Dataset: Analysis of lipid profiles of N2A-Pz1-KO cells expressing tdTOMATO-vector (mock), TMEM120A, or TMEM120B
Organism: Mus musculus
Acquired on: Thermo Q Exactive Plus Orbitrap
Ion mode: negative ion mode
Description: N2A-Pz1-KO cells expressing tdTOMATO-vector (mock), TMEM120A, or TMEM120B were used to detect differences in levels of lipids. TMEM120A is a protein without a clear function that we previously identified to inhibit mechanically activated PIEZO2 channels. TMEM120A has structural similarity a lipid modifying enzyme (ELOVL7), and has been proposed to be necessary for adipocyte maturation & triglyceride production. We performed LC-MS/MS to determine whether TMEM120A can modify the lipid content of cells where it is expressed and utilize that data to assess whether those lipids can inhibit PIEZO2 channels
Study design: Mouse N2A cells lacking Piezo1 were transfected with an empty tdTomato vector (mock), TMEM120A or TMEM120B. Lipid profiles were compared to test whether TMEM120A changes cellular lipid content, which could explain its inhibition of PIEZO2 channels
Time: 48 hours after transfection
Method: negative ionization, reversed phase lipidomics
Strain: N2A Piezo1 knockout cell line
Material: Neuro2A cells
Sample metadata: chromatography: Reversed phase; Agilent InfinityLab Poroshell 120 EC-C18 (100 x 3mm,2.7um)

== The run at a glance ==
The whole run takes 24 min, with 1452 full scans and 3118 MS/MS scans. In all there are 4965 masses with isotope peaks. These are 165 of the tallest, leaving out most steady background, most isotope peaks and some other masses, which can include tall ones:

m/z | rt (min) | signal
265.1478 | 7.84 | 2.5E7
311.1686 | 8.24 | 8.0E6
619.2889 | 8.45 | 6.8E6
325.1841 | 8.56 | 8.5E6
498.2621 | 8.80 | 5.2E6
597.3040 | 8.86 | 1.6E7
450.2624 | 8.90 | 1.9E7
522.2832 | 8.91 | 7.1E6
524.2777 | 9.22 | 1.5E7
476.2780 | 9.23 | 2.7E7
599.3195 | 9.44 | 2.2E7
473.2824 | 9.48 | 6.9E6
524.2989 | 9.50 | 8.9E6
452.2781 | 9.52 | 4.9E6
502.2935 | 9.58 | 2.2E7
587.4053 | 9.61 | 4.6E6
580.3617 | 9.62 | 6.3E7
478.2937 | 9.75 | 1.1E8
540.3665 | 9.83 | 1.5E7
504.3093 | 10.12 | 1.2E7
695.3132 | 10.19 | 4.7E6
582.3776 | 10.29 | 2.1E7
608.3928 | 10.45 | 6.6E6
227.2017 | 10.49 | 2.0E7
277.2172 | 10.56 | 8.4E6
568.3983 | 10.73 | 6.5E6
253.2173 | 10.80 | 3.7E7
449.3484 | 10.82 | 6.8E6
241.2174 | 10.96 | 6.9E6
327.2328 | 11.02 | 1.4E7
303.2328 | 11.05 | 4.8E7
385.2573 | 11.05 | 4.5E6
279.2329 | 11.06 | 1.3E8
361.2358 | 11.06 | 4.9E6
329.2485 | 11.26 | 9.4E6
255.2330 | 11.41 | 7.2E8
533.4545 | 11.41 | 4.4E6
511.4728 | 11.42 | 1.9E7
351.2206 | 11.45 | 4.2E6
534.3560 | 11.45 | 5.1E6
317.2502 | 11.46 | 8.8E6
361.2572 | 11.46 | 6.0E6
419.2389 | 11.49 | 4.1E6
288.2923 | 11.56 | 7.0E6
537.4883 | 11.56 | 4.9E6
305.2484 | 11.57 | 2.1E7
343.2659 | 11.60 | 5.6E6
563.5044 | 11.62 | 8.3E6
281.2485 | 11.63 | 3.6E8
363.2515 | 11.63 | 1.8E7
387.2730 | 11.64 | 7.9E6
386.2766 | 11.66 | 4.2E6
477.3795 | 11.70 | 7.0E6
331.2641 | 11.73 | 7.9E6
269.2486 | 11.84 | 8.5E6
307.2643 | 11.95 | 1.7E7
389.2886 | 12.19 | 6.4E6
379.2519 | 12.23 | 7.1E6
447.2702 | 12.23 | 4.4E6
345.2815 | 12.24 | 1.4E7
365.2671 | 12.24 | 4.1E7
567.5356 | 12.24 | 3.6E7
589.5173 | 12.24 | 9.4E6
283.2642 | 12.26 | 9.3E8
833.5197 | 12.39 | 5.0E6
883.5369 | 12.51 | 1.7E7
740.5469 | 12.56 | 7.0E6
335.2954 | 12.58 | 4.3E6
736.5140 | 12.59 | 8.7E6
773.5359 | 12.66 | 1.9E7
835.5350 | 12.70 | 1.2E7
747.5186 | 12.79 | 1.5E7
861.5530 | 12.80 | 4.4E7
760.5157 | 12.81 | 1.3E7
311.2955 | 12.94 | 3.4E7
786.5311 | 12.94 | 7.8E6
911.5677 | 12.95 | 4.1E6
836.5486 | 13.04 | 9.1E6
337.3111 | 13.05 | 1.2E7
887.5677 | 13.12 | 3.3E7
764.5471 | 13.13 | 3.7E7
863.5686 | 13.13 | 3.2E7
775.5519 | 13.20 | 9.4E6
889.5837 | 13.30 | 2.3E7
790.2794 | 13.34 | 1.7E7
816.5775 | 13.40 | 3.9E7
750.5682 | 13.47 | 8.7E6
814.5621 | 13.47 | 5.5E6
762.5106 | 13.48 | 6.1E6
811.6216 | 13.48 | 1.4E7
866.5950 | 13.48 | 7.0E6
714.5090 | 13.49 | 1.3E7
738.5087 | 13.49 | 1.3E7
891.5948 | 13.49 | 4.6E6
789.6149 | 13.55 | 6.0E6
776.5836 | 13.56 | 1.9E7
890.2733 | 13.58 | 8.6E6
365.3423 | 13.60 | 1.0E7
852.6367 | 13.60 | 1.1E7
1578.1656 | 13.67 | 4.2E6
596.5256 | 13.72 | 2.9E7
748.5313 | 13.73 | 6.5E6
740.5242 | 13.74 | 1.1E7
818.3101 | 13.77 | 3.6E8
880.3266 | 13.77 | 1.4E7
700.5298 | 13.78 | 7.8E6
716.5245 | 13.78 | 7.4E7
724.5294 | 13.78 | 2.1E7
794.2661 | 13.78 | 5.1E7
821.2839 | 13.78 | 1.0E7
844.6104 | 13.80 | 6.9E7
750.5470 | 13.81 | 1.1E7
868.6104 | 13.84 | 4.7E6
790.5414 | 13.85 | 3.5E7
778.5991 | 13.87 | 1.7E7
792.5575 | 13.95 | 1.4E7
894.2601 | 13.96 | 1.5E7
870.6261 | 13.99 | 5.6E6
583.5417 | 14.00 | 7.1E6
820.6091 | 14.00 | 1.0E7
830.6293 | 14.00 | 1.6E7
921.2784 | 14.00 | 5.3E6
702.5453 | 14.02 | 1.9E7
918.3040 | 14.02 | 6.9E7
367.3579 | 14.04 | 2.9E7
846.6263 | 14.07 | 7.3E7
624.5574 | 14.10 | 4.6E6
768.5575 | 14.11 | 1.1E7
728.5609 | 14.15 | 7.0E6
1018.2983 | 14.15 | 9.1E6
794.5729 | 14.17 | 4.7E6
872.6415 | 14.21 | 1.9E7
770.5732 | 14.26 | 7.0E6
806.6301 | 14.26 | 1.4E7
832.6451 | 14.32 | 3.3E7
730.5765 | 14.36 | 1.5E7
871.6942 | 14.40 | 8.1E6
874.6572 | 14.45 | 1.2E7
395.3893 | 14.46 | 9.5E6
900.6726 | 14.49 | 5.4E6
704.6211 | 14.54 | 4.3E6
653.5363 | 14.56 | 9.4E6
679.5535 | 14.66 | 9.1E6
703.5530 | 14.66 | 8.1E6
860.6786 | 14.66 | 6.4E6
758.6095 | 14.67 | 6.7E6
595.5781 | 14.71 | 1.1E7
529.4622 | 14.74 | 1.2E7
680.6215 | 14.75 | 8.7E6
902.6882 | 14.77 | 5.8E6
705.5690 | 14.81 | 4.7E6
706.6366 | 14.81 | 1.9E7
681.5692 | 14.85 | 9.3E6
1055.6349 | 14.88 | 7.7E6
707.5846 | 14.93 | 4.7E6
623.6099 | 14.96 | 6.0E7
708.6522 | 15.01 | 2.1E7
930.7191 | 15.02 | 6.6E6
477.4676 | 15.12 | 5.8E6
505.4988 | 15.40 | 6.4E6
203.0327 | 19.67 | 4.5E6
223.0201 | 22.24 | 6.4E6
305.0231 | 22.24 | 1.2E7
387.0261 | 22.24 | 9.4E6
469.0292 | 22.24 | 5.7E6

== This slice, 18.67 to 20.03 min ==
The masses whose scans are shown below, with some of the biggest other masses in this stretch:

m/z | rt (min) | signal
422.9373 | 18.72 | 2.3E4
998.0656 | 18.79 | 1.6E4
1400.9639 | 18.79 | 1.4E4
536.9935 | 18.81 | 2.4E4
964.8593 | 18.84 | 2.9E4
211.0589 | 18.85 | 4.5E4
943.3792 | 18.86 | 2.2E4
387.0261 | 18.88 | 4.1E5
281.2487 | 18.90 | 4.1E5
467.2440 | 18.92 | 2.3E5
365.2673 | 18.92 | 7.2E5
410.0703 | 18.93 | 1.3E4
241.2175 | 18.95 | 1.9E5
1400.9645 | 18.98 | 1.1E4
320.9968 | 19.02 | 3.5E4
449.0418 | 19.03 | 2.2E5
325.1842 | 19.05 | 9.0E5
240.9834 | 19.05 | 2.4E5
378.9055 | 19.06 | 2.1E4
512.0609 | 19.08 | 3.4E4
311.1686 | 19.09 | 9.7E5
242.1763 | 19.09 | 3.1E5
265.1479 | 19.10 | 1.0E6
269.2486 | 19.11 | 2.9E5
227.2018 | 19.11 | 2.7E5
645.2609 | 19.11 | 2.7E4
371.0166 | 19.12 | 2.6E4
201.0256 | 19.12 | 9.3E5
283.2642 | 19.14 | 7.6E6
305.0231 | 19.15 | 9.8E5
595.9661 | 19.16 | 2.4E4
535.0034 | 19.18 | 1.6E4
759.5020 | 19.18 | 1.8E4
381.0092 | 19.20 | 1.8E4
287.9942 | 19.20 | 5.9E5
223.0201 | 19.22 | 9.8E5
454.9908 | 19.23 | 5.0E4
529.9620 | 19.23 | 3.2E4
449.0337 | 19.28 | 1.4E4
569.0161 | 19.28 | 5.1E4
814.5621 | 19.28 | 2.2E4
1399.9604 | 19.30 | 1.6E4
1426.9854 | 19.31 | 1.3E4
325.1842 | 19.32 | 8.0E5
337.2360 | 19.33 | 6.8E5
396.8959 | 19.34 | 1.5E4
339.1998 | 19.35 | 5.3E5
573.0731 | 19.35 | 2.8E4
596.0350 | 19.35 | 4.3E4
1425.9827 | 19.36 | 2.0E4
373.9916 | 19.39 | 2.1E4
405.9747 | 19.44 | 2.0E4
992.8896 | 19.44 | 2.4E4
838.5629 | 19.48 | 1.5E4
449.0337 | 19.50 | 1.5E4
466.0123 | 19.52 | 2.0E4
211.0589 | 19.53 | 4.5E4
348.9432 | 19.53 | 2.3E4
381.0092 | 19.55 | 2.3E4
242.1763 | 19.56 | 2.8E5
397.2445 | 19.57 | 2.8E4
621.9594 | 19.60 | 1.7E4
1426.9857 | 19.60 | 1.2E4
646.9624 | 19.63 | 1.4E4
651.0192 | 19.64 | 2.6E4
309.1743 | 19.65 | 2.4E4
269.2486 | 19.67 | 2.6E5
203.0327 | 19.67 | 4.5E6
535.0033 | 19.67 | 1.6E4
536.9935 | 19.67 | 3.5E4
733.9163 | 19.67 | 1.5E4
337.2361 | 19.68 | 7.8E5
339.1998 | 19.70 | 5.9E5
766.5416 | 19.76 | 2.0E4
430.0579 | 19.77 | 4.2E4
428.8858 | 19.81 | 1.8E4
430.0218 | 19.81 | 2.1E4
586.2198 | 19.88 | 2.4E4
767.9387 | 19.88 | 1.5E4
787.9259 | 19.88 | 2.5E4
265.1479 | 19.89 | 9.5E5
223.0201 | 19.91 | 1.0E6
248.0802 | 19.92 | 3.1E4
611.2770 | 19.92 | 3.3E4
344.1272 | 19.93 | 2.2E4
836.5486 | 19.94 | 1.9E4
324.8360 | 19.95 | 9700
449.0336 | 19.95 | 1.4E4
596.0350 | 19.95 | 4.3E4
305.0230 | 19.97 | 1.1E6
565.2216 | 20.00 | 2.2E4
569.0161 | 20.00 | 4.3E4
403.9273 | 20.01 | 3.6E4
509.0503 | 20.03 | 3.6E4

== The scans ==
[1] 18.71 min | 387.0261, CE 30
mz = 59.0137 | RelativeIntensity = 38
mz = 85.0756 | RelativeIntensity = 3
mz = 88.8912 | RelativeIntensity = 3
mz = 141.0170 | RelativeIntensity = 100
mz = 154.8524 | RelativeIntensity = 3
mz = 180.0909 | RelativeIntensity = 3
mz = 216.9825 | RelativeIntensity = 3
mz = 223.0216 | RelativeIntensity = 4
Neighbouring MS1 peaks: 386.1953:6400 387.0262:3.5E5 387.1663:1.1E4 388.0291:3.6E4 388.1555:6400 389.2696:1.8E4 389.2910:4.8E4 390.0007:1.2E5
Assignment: Likely salt cluster ion: C10H15O10Na4-. Estimated probability 0.86.

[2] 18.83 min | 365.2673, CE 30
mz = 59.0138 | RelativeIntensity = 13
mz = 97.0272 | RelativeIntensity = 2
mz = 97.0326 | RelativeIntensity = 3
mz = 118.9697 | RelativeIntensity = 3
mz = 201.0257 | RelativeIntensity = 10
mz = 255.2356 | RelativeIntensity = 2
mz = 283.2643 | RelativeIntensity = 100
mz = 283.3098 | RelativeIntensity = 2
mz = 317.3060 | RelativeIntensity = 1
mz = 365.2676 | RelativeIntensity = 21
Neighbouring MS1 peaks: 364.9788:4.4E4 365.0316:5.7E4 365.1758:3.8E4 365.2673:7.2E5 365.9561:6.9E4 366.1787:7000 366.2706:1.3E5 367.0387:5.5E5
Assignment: By mass alone: 59.0138 C2H3O2-. Tentative formulas, best first: C20H36F3O2-, score 0.11. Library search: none.

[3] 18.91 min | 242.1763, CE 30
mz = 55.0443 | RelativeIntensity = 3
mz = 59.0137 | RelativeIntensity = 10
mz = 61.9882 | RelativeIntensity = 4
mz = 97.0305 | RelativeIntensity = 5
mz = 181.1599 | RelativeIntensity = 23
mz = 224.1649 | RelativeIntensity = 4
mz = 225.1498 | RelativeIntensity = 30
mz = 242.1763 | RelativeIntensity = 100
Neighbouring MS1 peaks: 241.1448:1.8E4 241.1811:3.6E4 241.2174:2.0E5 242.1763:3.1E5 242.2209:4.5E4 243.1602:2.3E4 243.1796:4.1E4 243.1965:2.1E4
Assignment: Ion formula C13H24NO3-; adduct and structure open. Estimated probability 1.00. Class: Fatty Acyls.
Assigned peaks: m/z 59.0137 C2H3O2- (C11H21NO lost) | m/z 97.0305 C5H5O2- (C8H19NO lost) | m/z 181.1599 C12H21O- (CH3NO2 lost) | m/z 224.1649 C13H22NO2- (H2O lost) | m/z 225.1498 C13H21O3- (NH3 lost) | m/z 242.1763 C13H24NO3- (precursor)

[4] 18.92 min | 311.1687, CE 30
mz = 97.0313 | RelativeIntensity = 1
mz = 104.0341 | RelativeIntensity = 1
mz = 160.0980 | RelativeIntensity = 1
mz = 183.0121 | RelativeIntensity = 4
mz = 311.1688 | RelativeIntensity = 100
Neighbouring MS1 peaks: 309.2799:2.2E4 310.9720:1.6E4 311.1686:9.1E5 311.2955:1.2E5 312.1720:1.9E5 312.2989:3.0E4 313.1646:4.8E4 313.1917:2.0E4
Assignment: Best ion formula, uncertain: C17H27O3S-. Estimated probability 0.64.
Possible structures for C17H28O3S [M-H]- (probability): C11-LAS, CCCCCCC(CCCC)c1ccc(S(=O)(=O)O)cc1 (24%) | 4-undecan-3-ylbenzenesulfonic acid, CCCCCCCCC(CC)c1ccc(S(=O)(=O)O)cc1 (8%) | 4-undecylbenzenesulfonic acid, CCCCCCCCCCCc1ccc(S(=O)(=O)O)cc1 (4%) | none of these (64%)
Assigned peaks: m/z 183.0121 C8H7O3S- (C9H20 lost) | m/z 311.1688 C17H27O3S- (precursor)

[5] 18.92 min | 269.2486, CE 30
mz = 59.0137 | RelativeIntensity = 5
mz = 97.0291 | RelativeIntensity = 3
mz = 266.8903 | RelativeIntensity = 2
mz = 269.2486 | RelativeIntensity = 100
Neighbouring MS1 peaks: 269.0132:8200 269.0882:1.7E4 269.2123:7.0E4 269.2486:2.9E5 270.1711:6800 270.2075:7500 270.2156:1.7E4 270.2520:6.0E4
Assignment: Best ion formula, uncertain: C17H33O2-.

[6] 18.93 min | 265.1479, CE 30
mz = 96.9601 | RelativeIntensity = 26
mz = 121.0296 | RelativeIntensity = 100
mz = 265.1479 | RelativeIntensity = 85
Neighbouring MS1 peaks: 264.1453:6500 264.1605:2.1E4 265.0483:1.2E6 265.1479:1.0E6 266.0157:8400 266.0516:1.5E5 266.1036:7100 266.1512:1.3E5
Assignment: Ion formula C12H25O4S-; adduct and structure open. The spectrum may be mixed.

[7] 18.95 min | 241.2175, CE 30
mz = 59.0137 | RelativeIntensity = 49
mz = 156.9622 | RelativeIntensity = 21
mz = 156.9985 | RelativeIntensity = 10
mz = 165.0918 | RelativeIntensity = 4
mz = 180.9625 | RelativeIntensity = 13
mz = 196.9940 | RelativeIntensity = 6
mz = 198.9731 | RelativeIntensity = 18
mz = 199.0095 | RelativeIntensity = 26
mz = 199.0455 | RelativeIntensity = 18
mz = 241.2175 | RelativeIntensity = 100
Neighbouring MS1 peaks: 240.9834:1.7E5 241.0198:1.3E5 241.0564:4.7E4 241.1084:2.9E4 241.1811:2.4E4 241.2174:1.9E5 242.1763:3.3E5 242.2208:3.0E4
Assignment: C15H29O2-; most likely C15H30O2 as [M-H]-. No structure assigned. The spectrum may be mixed.

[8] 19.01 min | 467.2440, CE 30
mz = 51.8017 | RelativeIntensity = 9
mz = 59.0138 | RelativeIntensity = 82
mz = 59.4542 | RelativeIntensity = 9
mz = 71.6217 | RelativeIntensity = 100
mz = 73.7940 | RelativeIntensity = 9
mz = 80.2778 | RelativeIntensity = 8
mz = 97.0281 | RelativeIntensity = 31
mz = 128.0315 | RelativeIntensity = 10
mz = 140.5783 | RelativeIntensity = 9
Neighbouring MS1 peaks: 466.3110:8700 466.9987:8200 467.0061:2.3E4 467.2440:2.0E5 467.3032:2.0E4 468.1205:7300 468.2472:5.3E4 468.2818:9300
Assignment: Best ion formula, uncertain: C28H35O6-.

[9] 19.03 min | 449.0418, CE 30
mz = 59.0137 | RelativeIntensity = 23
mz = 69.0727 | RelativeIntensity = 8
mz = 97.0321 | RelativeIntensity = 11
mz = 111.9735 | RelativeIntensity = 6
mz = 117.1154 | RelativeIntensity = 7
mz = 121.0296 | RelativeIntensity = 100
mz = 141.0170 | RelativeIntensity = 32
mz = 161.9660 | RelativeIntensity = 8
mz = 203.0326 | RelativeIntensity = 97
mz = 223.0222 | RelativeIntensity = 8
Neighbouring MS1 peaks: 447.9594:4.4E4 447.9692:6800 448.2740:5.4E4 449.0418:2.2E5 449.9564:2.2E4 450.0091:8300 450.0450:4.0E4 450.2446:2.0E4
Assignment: By mass alone: 117.1154 C4H13N4-, 59.0137 C2H3O2-. No confident formula. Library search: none.

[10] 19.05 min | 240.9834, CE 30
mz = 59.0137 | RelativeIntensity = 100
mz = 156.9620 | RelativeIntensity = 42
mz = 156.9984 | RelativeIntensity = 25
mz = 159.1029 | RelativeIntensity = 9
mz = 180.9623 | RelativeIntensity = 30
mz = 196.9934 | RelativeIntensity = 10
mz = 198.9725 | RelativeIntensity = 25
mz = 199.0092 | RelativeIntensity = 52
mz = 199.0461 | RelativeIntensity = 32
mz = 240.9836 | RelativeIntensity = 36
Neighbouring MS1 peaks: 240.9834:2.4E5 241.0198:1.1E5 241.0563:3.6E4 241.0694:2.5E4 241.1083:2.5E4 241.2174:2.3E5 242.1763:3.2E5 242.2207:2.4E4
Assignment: No confident formula. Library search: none. The spectrum may be mixed.

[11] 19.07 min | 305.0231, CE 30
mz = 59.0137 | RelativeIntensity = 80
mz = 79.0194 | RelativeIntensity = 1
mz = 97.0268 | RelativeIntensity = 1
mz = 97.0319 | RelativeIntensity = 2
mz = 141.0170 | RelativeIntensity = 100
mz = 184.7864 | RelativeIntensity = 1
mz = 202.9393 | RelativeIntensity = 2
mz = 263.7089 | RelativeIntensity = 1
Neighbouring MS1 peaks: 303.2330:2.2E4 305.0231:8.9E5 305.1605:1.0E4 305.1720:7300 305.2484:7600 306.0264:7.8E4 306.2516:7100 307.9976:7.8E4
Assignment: Likely salt cluster ion: C8H12O8Na3-. Estimated probability 0.96.

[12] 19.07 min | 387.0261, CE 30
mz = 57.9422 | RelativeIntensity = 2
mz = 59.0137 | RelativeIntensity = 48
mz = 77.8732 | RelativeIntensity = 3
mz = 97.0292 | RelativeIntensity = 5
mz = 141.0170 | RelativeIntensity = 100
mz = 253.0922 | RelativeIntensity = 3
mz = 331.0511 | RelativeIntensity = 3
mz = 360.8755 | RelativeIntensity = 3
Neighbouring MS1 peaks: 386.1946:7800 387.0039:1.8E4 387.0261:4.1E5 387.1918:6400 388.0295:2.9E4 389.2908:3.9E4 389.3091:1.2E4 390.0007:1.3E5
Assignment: Likely salt cluster ion: C10H15O10Na4-. Estimated probability 0.85.

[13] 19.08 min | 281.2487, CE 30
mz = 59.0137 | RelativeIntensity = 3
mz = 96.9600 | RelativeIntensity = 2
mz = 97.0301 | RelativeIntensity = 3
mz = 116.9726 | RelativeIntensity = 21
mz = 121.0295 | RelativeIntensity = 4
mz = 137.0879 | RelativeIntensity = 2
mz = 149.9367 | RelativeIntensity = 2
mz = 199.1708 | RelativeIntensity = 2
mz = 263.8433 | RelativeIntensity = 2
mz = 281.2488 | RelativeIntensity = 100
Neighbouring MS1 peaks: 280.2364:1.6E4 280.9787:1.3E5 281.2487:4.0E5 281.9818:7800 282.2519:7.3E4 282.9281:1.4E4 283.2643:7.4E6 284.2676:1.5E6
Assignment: Best ion formula, uncertain: C18H33O2-.

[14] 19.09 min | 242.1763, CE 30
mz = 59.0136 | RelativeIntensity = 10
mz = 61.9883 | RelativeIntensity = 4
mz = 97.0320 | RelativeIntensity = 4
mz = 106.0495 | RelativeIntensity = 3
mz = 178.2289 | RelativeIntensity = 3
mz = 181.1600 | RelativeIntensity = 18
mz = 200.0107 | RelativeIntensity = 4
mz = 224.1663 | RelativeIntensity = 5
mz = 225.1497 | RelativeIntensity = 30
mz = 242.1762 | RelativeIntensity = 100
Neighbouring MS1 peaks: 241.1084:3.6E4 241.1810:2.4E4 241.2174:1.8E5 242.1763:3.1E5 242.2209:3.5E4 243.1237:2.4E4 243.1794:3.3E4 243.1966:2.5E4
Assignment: Ion formula C13H24NO3-; adduct and structure open. Estimated probability 1.00. Class: Fatty Acyls.
Assigned peaks: m/z 59.0136 C2H3O2- (C11H21NO lost) | m/z 181.1600 C12H21O- (CH3NO2 lost) | m/z 224.1663 C13H22NO2- (H2O lost) | m/z 225.1497 C13H21O3- (NH3 lost) | m/z 242.1762 C13H24NO3- (precursor)

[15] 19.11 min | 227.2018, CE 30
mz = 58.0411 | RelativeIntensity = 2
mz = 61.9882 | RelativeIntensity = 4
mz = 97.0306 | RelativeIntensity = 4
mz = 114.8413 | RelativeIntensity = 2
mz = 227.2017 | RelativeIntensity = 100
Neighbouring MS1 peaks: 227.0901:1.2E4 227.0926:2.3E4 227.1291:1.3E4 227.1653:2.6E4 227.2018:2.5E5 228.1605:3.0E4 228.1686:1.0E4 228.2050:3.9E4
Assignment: Best ion formula, uncertain: C14H27O2-.

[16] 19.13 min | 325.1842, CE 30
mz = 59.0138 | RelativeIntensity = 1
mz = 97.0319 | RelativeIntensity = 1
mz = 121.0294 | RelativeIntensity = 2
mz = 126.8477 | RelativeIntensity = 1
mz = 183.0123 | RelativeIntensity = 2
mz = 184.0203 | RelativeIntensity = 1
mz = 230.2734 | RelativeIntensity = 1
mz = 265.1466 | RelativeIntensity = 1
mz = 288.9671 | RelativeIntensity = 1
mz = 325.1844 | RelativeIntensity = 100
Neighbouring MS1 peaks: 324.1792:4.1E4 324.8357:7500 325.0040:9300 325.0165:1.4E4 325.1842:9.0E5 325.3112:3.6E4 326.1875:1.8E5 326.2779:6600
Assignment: C18H29O3S-; most likely C18H30O3S as [M-H]-. No structure assigned. Estimated probability 0.94. Class: Benzene and substituted derivatives.
Assigned peaks: m/z 59.0138 C2H3O2- | m/z 121.0294 C7H5O2- | m/z 183.0123 C8H7O3S- (C10H22 lost) | m/z 184.0203 C8H8O3S-• | m/z 325.1844 C18H29O3S- (precursor)

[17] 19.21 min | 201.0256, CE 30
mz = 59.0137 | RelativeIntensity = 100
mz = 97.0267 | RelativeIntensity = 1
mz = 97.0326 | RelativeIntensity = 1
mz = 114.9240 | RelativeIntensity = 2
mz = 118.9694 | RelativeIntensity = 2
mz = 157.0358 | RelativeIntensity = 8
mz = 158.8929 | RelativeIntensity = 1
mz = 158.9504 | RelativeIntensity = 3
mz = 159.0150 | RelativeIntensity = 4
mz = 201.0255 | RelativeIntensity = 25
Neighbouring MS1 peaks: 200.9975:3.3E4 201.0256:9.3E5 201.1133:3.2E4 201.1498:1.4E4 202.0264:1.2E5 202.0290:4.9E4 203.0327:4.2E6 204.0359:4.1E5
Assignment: Tentative formulas, best first: C5H5N4O5-, score 0.13. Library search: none.

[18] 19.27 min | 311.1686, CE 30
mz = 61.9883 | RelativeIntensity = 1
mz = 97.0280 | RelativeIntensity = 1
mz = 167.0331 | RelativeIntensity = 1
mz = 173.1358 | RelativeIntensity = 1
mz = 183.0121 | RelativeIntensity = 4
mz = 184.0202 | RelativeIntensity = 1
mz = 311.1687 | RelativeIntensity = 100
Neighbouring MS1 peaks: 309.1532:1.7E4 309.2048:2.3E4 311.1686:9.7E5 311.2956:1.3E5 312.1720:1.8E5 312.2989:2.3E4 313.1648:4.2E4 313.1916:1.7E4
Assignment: Ion formula C17H27O3S-; adduct and structure open. Estimated probability 0.97. Class: Benzene and substituted derivatives.
Assigned peaks: m/z 173.1358 C10H21S- (C7H6O3 lost) | m/z 183.0121 C8H7O3S- (C9H20 lost) | m/z 184.0202 C8H8O3S-• | m/z 311.1687 C17H27O3S- (precursor)

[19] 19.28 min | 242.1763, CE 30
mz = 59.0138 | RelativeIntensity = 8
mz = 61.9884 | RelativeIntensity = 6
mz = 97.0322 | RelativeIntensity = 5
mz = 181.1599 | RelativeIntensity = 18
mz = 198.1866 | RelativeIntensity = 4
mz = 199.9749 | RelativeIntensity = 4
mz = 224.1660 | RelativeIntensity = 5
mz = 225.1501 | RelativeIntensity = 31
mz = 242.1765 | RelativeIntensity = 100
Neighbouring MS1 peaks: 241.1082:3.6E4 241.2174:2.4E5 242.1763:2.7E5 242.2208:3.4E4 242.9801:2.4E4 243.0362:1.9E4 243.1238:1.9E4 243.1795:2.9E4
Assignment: Ion formula C13H24NO3-; adduct and structure open. Estimated probability 1.00. Class: Fatty Acyls.
Assigned peaks: m/z 59.0138 C2H3O2- (C11H21NO lost) | m/z 181.1599 C12H21O- (CH3NO2 lost) | m/z 198.1866 C12H24NO- (CO2 lost) | m/z 224.1660 C13H22NO2- (H2O lost) | m/z 225.1501 C13H21O3- (NH3 lost) | m/z 242.1765 C13H24NO3- (precursor)

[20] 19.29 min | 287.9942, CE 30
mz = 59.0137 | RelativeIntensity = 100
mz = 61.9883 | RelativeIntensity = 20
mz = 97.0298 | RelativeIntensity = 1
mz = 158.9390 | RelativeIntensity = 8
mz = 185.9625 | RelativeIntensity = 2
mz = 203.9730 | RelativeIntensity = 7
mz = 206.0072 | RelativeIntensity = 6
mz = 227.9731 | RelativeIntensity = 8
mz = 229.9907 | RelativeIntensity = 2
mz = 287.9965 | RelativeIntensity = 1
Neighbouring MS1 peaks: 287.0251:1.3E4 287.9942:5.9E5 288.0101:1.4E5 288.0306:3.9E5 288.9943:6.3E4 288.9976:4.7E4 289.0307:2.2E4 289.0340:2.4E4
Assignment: By mass alone: 59.0137 C2H3O2-. Tentative formulas, best first: C6H11NO8PS-, score 0.16. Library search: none.

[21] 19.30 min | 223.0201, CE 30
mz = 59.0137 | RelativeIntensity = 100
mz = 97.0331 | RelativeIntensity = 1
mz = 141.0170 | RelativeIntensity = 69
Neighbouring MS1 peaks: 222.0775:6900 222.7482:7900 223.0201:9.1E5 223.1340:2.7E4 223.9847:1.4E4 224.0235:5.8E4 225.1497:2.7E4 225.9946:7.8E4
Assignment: Likely salt cluster ion: C6H9O6Na2-. Estimated probability 0.97.

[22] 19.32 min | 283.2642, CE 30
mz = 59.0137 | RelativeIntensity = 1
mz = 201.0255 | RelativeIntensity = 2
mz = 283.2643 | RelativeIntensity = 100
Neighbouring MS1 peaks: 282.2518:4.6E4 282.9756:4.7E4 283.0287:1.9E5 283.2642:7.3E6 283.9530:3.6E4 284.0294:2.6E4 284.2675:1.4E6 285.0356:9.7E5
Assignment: Ion formula C18H35O2-; adduct and structure open.

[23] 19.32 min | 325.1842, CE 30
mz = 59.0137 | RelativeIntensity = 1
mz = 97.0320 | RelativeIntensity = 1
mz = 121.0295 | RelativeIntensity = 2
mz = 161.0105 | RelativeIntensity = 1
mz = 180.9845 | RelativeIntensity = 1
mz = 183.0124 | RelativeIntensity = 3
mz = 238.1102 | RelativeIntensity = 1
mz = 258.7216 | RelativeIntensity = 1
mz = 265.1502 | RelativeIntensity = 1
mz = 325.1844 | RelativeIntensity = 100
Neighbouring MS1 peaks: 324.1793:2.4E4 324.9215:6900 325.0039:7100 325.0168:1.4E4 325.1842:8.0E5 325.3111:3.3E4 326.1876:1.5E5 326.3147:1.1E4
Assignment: C18H29O3S-; most likely C18H30O3S as [M-H]-. No structure assigned. Estimated probability 0.95. Class: Benzene and substituted derivatives.
Assigned peaks: m/z 59.0137 C2H3O2- | m/z 121.0295 C7H5O2- | m/z 183.0124 C8H7O3S- (C10H22 lost) | m/z 325.1844 C18H29O3S- (precursor)

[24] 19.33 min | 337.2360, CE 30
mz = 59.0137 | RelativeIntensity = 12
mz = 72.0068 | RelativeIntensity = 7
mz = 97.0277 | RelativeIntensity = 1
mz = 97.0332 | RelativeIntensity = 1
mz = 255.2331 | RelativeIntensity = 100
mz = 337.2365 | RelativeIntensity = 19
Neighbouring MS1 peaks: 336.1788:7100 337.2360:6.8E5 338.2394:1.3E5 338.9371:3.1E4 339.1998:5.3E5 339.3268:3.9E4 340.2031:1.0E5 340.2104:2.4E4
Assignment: Best ion formula, uncertain: C18H34NaO4-. This ion alone may not settle the call. Estimated probability 0.79.
Assigned peaks: m/z 59.0137 C2H3O2- | m/z 255.2331 C16H31O2- (C2H3NaO2 lost) | m/z 337.2365 C18H34NaO4- (precursor)

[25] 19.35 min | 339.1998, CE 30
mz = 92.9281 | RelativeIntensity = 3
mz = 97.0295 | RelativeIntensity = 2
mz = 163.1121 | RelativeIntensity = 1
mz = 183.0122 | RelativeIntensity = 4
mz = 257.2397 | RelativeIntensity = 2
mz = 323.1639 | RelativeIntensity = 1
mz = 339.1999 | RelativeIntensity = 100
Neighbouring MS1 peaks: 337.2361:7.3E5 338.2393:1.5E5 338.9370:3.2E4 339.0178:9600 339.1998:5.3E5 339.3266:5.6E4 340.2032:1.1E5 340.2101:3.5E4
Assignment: Best ion formula, uncertain: C19H31O3S-. Estimated probability 0.58.
Possible structures for C19H32O3S [M-H]- (probability): 4-tridecylbenzenesulfonic acid, CCCCCCCCCCCCCc1ccc(S(=O)(=O)O)cc1 (7%) | 4-tridecan-3-ylbenzenesulfonic acid, CCCCCCCCCCC(CC)c1ccc(S(=O)(=O)O)cc1 (5%) | none of these (88%)
Assigned peaks: m/z 97.0295 C5H5O2- | m/z 163.1121 C11H15O- (C8H16O2S lost) | m/z 183.0122 C8H7O3S- (C11H24 lost) | m/z 339.1999 C19H31O3S- (precursor)

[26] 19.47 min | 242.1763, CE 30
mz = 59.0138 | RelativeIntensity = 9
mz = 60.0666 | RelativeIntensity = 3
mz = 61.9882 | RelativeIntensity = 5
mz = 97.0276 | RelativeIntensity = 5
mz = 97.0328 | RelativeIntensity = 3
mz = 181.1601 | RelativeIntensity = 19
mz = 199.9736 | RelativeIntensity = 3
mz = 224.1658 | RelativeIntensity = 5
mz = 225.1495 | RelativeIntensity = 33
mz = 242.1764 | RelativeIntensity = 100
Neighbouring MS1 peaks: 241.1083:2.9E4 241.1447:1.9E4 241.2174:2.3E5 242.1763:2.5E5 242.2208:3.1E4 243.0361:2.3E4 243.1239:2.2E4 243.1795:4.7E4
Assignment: Ion formula C13H24NO3-; adduct and structure open. Estimated probability 1.00. Class: Fatty Acyls.
Assigned peaks: m/z 59.0138 C2H3O2- (C11H21NO lost) | m/z 181.1601 C12H21O- (CH3NO2 lost) | m/z 224.1658 C13H22NO2- (H2O lost) | m/z 225.1495 C13H21O3- (NH3 lost) | m/z 242.1764 C13H24NO3- (precursor)

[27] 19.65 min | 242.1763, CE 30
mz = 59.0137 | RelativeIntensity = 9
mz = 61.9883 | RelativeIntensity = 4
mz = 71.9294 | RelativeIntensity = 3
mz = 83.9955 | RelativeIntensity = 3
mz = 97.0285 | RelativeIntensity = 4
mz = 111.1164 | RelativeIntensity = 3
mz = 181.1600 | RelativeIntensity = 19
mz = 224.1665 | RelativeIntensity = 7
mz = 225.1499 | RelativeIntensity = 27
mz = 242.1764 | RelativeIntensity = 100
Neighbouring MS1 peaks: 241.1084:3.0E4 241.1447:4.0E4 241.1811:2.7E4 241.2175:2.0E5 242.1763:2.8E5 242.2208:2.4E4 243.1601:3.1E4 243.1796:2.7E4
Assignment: Ion formula C13H24NO3-; adduct and structure open. Estimated probability 1.00. Class: Fatty Acyls.
Assigned peaks: m/z 59.0137 C2H3O2- (C11H21NO lost) | m/z 97.0285 C5H5O2- (C8H19NO lost) | m/z 181.1600 C12H21O- (CH3NO2 lost) | m/z 224.1665 C13H22NO2- (H2O lost) | m/z 225.1499 C13H21O3- (NH3 lost) | m/z 242.1764 C13H24NO3- (precursor)

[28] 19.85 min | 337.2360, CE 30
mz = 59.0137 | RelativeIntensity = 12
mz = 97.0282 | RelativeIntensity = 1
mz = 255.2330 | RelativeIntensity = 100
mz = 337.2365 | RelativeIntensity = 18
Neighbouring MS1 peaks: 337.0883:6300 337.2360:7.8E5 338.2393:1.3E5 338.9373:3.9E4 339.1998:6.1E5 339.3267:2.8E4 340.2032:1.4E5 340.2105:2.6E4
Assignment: Best ion formula, uncertain: C18H34NaO4-. This ion alone may not settle the call. Estimated probability 0.76.
Assigned peaks: m/z 59.0137 C2H3O2- | m/z 255.2330 C16H31O2- (C2H3NaO2 lost) | m/z 337.2365 C18H34NaO4- (precursor)

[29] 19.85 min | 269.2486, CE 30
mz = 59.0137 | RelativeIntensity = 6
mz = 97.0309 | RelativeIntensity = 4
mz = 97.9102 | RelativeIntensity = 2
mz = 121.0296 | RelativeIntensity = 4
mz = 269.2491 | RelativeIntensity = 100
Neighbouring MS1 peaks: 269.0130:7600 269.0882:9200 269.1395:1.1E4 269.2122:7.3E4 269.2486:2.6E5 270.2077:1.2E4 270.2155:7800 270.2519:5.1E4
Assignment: Best ion formula, uncertain: C17H33O2-.

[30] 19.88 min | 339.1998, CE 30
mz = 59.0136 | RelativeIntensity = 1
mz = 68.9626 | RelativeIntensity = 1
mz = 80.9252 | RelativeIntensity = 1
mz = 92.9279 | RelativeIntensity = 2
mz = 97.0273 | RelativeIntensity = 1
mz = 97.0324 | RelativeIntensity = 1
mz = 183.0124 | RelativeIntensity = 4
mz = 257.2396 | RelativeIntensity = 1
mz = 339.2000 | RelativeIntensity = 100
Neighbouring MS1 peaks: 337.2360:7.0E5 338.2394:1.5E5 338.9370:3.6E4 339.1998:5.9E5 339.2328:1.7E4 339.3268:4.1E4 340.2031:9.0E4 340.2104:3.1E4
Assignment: Best ion formula, uncertain: C19H31O3S-.

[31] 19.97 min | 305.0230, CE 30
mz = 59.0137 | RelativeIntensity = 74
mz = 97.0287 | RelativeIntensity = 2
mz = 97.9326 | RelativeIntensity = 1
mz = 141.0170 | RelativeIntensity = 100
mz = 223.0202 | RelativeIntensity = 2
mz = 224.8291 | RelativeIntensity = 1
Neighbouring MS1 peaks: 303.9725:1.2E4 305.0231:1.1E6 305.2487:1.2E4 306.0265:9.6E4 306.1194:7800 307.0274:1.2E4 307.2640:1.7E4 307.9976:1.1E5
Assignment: Likely salt cluster ion: C8H12O8Na3-. Estimated probability 0.96.

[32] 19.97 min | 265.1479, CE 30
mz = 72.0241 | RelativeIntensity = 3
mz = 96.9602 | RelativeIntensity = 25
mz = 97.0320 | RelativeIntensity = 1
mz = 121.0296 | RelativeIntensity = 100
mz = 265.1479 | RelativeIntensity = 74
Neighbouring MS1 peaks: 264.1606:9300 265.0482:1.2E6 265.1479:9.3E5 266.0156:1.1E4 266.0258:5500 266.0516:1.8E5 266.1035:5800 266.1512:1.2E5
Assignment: Ion formula C12H25O4S-; adduct and structure open. This scan alone may not settle the call. The spectrum may be mixed.

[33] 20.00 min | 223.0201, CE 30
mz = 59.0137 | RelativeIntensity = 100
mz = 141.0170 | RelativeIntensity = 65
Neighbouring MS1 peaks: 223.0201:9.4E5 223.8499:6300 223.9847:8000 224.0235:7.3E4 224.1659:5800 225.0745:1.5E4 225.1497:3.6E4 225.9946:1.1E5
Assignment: Likely salt cluster ion: C6H9O6Na2-. Estimated probability 0.97.

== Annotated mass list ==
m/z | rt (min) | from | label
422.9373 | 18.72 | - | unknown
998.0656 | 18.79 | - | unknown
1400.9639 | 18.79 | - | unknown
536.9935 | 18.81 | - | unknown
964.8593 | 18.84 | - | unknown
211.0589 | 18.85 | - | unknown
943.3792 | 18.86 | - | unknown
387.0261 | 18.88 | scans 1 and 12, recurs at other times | probably a salt cluster ion (perhaps background, or a peak's tail)
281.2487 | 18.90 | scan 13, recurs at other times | tentatively C18H33O2- (perhaps background, or a peak's tail)
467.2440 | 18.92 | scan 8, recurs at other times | tentatively C28H35O6- (perhaps background, or a peak's tail)
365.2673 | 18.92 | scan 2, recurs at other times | unknown (perhaps background, or a peak's tail)
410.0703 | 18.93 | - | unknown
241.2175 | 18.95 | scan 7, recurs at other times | probably C15H30O2 [M-H]- (the spectrum may be mixed) (perhaps background, or a peak's tail)
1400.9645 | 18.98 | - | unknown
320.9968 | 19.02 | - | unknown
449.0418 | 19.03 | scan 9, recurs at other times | unknown (perhaps background, or a peak's tail)
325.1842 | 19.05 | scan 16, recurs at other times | probably C18H30O3S [M-H]- (perhaps background, or a peak's tail)
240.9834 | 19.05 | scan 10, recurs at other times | unknown (perhaps background, or a peak's tail)
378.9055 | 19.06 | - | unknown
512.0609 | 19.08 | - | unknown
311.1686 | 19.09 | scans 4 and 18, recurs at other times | tentatively C17H27O3S- (perhaps background, or a peak's tail)
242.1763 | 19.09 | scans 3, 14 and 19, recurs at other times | C13H24NO3- (perhaps background, or a peak's tail)
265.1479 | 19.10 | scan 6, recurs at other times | probably C12H25O4S- (the spectrum may be mixed) (perhaps background, or a peak's tail)
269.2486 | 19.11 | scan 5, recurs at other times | tentatively C17H33O2- (perhaps background, or a peak's tail)
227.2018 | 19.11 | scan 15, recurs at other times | tentatively C14H27O2- (perhaps background, or a peak's tail)
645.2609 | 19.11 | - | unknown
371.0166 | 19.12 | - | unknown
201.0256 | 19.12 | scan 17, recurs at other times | unknown (perhaps background, or a peak's tail)
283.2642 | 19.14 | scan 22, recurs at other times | probably C18H35O2- (perhaps background, or a peak's tail)
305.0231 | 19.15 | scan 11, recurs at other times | probably a salt cluster ion (perhaps background, or a peak's tail)
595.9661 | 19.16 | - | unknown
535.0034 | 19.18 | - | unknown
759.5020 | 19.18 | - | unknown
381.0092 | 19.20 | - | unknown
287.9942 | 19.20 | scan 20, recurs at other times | unknown (perhaps background, or a peak's tail)
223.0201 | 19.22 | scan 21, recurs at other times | probably a salt cluster ion (perhaps background, or a peak's tail)
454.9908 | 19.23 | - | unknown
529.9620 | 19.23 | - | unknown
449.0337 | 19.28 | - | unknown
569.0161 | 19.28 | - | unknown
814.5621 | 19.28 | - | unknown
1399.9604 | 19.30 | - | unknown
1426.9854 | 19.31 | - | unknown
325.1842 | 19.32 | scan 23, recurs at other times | probably C18H30O3S [M-H]- (perhaps background, or a peak's tail)
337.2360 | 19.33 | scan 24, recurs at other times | tentatively C18H34NaO4- (perhaps background, or a peak's tail)
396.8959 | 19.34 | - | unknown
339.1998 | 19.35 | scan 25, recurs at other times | tentatively C19H31O3S- (perhaps background, or a peak's tail)
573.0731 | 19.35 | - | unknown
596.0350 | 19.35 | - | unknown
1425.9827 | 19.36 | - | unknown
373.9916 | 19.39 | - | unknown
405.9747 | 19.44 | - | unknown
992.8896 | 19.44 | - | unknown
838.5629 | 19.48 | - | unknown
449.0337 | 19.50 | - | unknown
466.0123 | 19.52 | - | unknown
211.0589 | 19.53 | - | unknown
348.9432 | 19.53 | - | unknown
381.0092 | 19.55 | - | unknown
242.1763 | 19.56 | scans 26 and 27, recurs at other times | C13H24NO3- (perhaps background, or a peak's tail)
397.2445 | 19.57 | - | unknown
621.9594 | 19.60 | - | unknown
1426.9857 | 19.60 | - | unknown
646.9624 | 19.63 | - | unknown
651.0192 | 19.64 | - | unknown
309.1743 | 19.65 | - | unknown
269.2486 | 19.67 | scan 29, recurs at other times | tentatively C17H33O2- (perhaps background, or a peak's tail)
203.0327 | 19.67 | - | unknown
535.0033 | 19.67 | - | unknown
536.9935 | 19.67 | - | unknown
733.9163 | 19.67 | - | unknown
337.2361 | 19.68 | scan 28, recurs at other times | tentatively C18H34NaO4- (perhaps background, or a peak's tail)
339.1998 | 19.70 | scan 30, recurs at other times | tentatively C19H31O3S- (perhaps background, or a peak's tail)
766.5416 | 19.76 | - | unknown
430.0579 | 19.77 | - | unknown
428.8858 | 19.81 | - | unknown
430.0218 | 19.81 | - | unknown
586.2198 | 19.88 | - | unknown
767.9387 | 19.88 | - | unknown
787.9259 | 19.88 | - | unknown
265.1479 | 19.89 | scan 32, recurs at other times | probably C12H25O4S- (the spectrum may be mixed) (perhaps background, or a peak's tail)
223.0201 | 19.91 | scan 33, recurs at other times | probably a salt cluster ion (perhaps background, or a peak's tail)
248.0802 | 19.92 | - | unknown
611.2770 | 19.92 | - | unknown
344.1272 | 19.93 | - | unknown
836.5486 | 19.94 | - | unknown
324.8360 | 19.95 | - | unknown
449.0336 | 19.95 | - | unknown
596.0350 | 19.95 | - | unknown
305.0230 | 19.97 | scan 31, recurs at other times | probably a salt cluster ion (perhaps background, or a peak's tail)
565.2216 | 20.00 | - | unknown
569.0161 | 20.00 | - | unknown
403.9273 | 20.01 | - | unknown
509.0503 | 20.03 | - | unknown